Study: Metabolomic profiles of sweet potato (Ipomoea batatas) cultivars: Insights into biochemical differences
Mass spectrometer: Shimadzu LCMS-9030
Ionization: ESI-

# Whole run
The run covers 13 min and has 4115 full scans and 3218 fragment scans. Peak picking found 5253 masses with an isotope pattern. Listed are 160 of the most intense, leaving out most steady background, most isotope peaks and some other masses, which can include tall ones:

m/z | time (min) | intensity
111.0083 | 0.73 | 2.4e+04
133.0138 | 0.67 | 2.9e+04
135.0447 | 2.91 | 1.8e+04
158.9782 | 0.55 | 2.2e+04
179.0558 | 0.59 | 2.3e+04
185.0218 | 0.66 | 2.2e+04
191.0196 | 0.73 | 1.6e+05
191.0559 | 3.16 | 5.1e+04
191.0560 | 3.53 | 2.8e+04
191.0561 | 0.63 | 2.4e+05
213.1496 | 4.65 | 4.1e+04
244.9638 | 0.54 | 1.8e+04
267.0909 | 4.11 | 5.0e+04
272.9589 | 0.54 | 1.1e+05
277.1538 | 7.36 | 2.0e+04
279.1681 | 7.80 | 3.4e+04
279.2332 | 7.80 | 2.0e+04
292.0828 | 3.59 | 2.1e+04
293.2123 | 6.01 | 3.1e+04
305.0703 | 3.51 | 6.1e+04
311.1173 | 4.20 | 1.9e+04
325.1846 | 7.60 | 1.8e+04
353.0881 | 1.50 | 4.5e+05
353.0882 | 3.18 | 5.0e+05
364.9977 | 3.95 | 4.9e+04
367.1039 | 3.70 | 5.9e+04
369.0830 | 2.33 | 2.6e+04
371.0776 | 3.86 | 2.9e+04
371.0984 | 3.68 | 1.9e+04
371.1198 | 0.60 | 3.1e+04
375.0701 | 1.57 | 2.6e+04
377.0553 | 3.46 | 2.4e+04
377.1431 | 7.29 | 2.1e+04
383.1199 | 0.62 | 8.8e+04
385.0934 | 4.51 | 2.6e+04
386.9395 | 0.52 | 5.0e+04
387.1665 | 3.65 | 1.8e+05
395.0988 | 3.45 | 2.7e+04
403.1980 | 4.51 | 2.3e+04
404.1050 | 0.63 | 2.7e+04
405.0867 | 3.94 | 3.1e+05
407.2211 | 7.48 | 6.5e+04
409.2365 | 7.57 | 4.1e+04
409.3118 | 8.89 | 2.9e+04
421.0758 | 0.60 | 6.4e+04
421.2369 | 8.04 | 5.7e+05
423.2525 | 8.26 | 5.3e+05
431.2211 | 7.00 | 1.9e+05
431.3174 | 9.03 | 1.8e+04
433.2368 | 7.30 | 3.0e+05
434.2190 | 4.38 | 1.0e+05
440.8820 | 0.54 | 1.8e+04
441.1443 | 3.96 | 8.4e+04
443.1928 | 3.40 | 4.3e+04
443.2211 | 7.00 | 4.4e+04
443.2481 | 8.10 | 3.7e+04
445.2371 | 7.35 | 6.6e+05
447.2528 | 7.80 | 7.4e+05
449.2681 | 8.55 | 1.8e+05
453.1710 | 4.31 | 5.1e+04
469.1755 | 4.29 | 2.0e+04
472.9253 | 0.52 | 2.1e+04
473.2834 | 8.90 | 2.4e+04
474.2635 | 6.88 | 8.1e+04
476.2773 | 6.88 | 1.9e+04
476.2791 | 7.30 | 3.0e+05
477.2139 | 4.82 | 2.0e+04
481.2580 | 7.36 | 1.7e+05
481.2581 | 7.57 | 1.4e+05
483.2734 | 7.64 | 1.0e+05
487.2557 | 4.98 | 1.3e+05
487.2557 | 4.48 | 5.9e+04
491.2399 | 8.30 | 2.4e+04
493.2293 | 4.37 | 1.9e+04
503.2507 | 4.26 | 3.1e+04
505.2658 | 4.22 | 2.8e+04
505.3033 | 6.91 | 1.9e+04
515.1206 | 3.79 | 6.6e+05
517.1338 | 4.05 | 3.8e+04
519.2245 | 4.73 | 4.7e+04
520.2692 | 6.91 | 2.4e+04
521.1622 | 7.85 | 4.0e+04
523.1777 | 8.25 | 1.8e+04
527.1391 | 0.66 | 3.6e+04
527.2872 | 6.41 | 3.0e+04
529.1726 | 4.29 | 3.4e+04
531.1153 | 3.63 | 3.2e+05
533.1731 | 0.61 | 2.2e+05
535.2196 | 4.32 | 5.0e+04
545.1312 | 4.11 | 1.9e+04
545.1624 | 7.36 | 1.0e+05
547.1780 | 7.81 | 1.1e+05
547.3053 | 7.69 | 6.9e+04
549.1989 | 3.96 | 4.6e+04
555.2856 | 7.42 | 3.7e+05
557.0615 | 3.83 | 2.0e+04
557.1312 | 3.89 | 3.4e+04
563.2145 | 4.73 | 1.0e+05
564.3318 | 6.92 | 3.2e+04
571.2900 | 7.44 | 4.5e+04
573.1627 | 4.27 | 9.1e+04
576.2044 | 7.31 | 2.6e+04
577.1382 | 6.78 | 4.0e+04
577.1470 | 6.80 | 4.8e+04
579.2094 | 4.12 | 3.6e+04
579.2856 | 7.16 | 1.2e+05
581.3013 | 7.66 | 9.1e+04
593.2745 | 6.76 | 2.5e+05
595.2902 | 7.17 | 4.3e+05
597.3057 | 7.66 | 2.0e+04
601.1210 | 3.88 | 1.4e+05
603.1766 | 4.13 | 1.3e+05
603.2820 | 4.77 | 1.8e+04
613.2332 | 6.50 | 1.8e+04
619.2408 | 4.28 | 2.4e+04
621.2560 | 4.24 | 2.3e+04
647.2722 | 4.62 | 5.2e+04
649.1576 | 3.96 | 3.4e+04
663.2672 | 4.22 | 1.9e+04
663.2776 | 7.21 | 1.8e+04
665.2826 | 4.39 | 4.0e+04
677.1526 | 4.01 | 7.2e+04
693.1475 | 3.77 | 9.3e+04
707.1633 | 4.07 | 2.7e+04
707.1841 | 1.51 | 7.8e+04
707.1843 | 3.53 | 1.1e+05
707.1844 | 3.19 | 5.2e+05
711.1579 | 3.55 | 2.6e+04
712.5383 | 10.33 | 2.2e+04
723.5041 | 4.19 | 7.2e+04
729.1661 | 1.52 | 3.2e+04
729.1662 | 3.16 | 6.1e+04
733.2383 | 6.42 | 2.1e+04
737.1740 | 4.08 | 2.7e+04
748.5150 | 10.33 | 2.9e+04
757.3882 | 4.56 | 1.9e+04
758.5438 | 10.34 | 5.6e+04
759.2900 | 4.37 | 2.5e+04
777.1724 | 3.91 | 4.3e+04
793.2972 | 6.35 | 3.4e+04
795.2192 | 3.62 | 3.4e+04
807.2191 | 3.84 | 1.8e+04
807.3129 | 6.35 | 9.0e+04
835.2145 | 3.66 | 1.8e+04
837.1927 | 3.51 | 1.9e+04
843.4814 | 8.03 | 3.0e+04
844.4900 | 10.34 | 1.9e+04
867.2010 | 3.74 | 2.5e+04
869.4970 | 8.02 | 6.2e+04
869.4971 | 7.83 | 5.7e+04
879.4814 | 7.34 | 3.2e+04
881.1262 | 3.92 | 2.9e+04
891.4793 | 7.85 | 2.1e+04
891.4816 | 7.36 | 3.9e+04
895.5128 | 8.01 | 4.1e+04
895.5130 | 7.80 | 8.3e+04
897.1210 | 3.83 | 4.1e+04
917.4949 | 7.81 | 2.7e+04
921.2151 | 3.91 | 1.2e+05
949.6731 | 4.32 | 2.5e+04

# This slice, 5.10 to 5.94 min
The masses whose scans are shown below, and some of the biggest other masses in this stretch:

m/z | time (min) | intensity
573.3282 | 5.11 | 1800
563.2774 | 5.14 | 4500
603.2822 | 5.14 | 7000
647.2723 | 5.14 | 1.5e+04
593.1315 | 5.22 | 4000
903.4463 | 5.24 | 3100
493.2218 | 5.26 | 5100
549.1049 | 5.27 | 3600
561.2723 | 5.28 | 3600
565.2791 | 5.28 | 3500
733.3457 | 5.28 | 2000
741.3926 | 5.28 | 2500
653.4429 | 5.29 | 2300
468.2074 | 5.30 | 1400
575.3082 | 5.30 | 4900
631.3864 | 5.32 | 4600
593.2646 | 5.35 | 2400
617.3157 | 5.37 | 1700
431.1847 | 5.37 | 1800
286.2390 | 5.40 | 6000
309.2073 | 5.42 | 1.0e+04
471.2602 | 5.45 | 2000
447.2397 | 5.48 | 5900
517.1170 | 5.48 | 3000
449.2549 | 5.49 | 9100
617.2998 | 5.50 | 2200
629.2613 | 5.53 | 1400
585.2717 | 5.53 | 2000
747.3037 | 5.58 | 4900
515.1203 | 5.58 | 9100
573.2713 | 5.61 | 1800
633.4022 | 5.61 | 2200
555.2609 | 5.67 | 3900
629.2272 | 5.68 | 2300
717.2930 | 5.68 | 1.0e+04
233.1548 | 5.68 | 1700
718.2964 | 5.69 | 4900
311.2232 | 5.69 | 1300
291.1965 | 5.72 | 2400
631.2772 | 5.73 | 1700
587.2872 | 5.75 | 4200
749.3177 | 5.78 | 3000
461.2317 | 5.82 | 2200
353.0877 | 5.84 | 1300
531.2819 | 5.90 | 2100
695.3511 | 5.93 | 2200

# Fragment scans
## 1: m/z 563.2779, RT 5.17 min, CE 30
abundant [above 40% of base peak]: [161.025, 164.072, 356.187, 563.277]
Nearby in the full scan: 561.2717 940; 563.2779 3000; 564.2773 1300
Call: Ion formula probably C32H39N2O7-. A better scan would help confirm this.
Peak formulas, by exact mass:
  161.025 C9H5O3-
  164.072 C9H10NO2-
  356.187 C21H26NO4-
  563.277 C32H39N2O7- precursor

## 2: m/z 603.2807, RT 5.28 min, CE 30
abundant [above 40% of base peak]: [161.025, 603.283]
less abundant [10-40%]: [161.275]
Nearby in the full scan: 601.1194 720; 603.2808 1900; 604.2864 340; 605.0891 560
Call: Ion formula probably C32H43O11-. This ion alone may not settle the call.
Peak formulas, by exact mass:
  161.025 C9H5O3-
  603.283 C32H43O11- precursor

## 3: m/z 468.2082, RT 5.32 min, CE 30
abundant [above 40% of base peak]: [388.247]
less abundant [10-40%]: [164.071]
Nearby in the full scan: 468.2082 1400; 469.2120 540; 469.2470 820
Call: Ion formula probably C23H34NO7S-.
Peak formulas, by exact mass:
  164.071 C9H10NO2-
  388.247 C23H34NO4- (loss of SO3)

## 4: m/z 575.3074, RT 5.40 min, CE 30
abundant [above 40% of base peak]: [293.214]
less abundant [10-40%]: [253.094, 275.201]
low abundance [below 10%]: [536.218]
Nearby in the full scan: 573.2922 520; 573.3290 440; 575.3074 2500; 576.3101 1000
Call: Ion formula probably C28H47O12-. A better scan would help confirm this.

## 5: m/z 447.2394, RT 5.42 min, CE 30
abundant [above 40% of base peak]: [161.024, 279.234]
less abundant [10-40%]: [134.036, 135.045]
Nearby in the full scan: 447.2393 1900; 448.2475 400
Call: C25H35O7-; most likely C25H36O7 as [M-H]-. No structure assigned. A better scan would help confirm this.
Peak formulas, by exact mass:
  135.045 C8H7O2-
  161.024 C9H5O3-

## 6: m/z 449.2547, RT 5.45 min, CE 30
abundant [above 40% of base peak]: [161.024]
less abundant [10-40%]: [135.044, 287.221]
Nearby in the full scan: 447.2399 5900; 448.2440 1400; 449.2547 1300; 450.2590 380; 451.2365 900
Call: C25H37O7-; most likely C25H38O7 as [M-H]-. No structure assigned.
Peak formulas, by exact mass:
  135.044 C8H7O2-
  161.024 C9H5O3-

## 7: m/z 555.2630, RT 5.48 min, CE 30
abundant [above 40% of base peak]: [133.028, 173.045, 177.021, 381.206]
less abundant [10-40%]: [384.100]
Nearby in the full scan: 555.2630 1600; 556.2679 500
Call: Candidate ion formulas, none certain: C30H40N2O6P-, score 0.09. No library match.

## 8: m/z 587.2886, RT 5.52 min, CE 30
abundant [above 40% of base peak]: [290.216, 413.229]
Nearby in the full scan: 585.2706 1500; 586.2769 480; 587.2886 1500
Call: Ion formula probably C32H43O10-. A better scan would help confirm this. Some main peaks are unassigned, so the spectrum may be mixed.

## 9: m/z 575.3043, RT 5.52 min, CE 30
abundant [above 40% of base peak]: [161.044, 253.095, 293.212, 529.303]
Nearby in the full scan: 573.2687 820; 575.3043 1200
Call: Tentatively the lipid MGMG 18:3;O (C27H46O10, [M+HCOO]-). A better scan would help confirm this.
Peak formulas, by exact mass:
  161.044 C6H9O5-
  293.212 C18H29O3-
  529.303 C27H45O10- (loss of CH2O2)

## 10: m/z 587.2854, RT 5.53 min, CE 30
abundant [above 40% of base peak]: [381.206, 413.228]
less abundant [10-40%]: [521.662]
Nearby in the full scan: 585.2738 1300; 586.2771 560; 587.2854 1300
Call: Ion formula probably C32H43O10-. A better scan would help confirm this. Some main peaks are unassigned, so the spectrum may be mixed.

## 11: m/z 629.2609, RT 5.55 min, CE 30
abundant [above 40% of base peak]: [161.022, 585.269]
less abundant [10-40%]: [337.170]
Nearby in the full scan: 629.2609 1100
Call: Ion formula probably C34H37N4O8-.
Chance of each structure for C34H38N4O8 [M-H]-:
  Brassica napus non-fluorescent chlorophyll catabolite 3, C=CC1=C(C)C(Cc2[nH]c(C3c4[nH]c(Cc5[nH]c(C=O)c(C)c5CCO)c(C)c4C(=O)C3C(=O)O)c(CCC(=O)O)c2C)NC1=O: 0.12
  Cittilin A, CCC(C)C1NC(=O)C(N)Cc2ccc(OC)c(c2)-c2cc3cc(c2O)Oc2ccc(cc2)CC(C(=O)O)NC(=O)C(C3)NC1=O: 0.04
  something else: 0.84
Peak formulas, by exact mass:
  337.170 C24H21N2-
  585.269 C33H37N4O6- (loss of CO2)

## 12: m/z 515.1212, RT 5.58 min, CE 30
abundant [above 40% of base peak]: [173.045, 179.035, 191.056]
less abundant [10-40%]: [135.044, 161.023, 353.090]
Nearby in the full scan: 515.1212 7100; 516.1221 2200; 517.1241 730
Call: [M-H]- of C25H24O12, probably 3,4-di-O-caffeoylquinic acid, O=C(C=Cc1ccc(O)c(O)c1)OC1CC(O)(C(=O)O)CC(O)C1OC(=O)C=Cc1ccc(O)c(O)c1. Class: Organooxygen compounds.
Chance of each structure for C25H24O12 [M-H]-:
  3,4-di-O-caffeoylquinic acid, O=C(C=Cc1ccc(O)c(O)c1)OC1CC(O)(C(=O)O)CC(O)C1OC(=O)C=Cc1ccc(O)c(O)c1: 0.70
  Isochlorogenic acid A, O=C(C=Cc1ccc(O)c(O)c1)OC1CC(O)(C(=O)O)CC(OC(=O)C=Cc2ccc(O)c(O)c2)C1O: 0.05
  something else: 0.25
Peak formulas, by exact mass:
  161.023 C9H5O3- from *C(=O)C=Cc1ccc(O)c(O)c1
  173.045 C7H9O5-
  179.035 C9H7O4- caffeate
  191.056 C7H11O6- quinate

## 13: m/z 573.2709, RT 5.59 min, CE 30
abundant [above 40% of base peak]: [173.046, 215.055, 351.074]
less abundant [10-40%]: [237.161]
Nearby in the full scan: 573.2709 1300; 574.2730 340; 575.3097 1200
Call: Ion formula probably C31H41O10-.
Peak formulas, by exact mass:
  173.046 C7H9O5-
  215.055 C9H11O6-

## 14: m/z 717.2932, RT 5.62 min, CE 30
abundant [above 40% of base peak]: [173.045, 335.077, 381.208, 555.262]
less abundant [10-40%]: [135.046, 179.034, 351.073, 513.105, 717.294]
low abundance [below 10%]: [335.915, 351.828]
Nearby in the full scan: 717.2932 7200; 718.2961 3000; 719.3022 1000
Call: Candidate ion formulas, none certain: C41H41N4O8-, score 0.13. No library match.

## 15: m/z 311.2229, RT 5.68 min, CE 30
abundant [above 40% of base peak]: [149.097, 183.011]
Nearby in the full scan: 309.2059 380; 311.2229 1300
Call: Ion formula C18H31O4-; adduct and structure open.
Peak formulas, by exact mass:
  149.097 C10H13O-

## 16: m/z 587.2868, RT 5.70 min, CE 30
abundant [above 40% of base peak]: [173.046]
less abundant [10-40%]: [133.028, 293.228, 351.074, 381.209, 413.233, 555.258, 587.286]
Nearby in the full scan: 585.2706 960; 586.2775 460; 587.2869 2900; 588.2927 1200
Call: Ion formula probably C32H43O10-. A better scan would help confirm this.
Peak formulas, by exact mass:
  173.046 C7H9O5-
  293.228 C22H29-
  413.233 C25H33O5-
  555.258 C31H39O9- (loss of CH4O)
  587.286 C32H43O10- precursor

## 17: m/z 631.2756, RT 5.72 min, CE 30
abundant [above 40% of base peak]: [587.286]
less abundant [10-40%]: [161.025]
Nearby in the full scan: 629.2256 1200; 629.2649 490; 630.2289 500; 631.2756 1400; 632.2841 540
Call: Ion formula probably C33H43O12-.
Peak formulas, by exact mass:
  587.286 C32H43O10- (loss of CO2)

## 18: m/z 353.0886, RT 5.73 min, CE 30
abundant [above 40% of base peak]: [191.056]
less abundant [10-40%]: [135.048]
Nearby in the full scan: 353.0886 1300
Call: Ion formula C16H17O9-; adduct and structure open. Possibly formed in the source.
Peak formulas, by exact mass:
  191.056 C7H11O6-

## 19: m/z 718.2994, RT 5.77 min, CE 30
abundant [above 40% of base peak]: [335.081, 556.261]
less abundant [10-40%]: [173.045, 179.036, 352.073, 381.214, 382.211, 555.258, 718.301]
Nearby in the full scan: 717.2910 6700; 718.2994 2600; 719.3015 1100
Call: Candidate ion formulas, none certain: C38H44N3O11-, score 0.13. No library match.

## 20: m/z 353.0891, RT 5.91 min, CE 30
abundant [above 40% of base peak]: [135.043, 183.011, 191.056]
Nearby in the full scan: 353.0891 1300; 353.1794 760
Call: [M-H]- of C16H18O9; best candidate, uncertain: Chlorogenic Acid, O=C(C=Cc1ccc(O)c(O)c1)OC1CC(O)(C(=O)O)CC(O)C1O. A better scan would help confirm this.
Chance of each structure for C16H18O9 [M-H]-:
  Chlorogenic Acid, O=C(C=Cc1ccc(O)c(O)c1)OC1CC(O)(C(=O)O)CC(O)C1O: 0.69
  1-Caffeoylquinic acid, O=C(C=Cc1ccc(O)c(O)c1)OC1(C(=O)O)CC(O)C(O)C(O)C1: 0.09
  Cryptochlorogenic acid, O=C(C=Cc1ccc(O)c(O)c1)OC1C(O)CC(O)(C(=O)O)CC1O: 0.08
  something else: 0.14
Peak formulas, by exact mass:
  191.056 C7H11O6-

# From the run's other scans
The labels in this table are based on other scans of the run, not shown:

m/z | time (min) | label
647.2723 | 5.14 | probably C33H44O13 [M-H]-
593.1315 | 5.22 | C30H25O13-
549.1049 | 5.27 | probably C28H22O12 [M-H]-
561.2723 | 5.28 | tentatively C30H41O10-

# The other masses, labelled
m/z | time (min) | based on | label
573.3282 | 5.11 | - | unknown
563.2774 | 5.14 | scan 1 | tentatively C32H39N2O7-
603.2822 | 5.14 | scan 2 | tentatively C32H43O11-
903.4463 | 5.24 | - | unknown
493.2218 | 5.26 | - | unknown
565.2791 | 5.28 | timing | probably [M+Cl]- of the molecule that gives 575.3082 (tentatively MGMG 18:3;O)
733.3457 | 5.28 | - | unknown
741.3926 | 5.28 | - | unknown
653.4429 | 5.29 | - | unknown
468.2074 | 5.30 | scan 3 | tentatively C23H34NO7S-
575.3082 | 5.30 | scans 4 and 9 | tentatively MGMG 18:3;O, C27H46O10 [M+HCOO]-
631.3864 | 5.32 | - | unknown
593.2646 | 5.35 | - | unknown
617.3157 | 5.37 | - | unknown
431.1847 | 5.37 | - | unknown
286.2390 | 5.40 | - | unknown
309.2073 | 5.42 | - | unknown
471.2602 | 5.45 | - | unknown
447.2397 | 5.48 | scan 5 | probably C25H36O7 [M-H]-
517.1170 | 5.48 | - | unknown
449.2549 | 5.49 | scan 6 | probably C25H38O7 [M-H]-
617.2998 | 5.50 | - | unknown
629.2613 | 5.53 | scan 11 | tentatively C34H37N4O8-
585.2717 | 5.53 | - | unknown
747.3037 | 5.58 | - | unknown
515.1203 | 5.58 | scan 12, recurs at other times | likely 3,4-di-O-caffeoylquinic acid, C25H24O12 [M-H]- (perhaps background, or a peak's tail)
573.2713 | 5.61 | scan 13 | tentatively C31H41O10-
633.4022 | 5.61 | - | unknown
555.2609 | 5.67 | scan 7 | unknown
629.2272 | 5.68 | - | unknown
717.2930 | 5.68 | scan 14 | unknown
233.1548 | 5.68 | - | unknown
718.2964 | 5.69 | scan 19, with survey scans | probably an isotope peak of 717.2930
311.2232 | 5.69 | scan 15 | C18H31O4-
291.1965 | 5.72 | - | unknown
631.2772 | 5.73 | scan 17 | tentatively C33H43O12-
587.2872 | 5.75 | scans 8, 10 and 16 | tentatively C32H43O10- (the spectrum may be mixed)
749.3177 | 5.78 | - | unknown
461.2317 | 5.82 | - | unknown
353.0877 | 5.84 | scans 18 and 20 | tentatively Chlorogenic Acid, C16H18O9 [M-H]-
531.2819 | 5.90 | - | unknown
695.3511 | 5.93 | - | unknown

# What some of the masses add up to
- At 5.30 min, 2 masses probably come from one molecule, tentatively MGMG 18:3;O (C27H46O10): 575.3082 [M+HCOO]- and 565.2791 [M+Cl]-.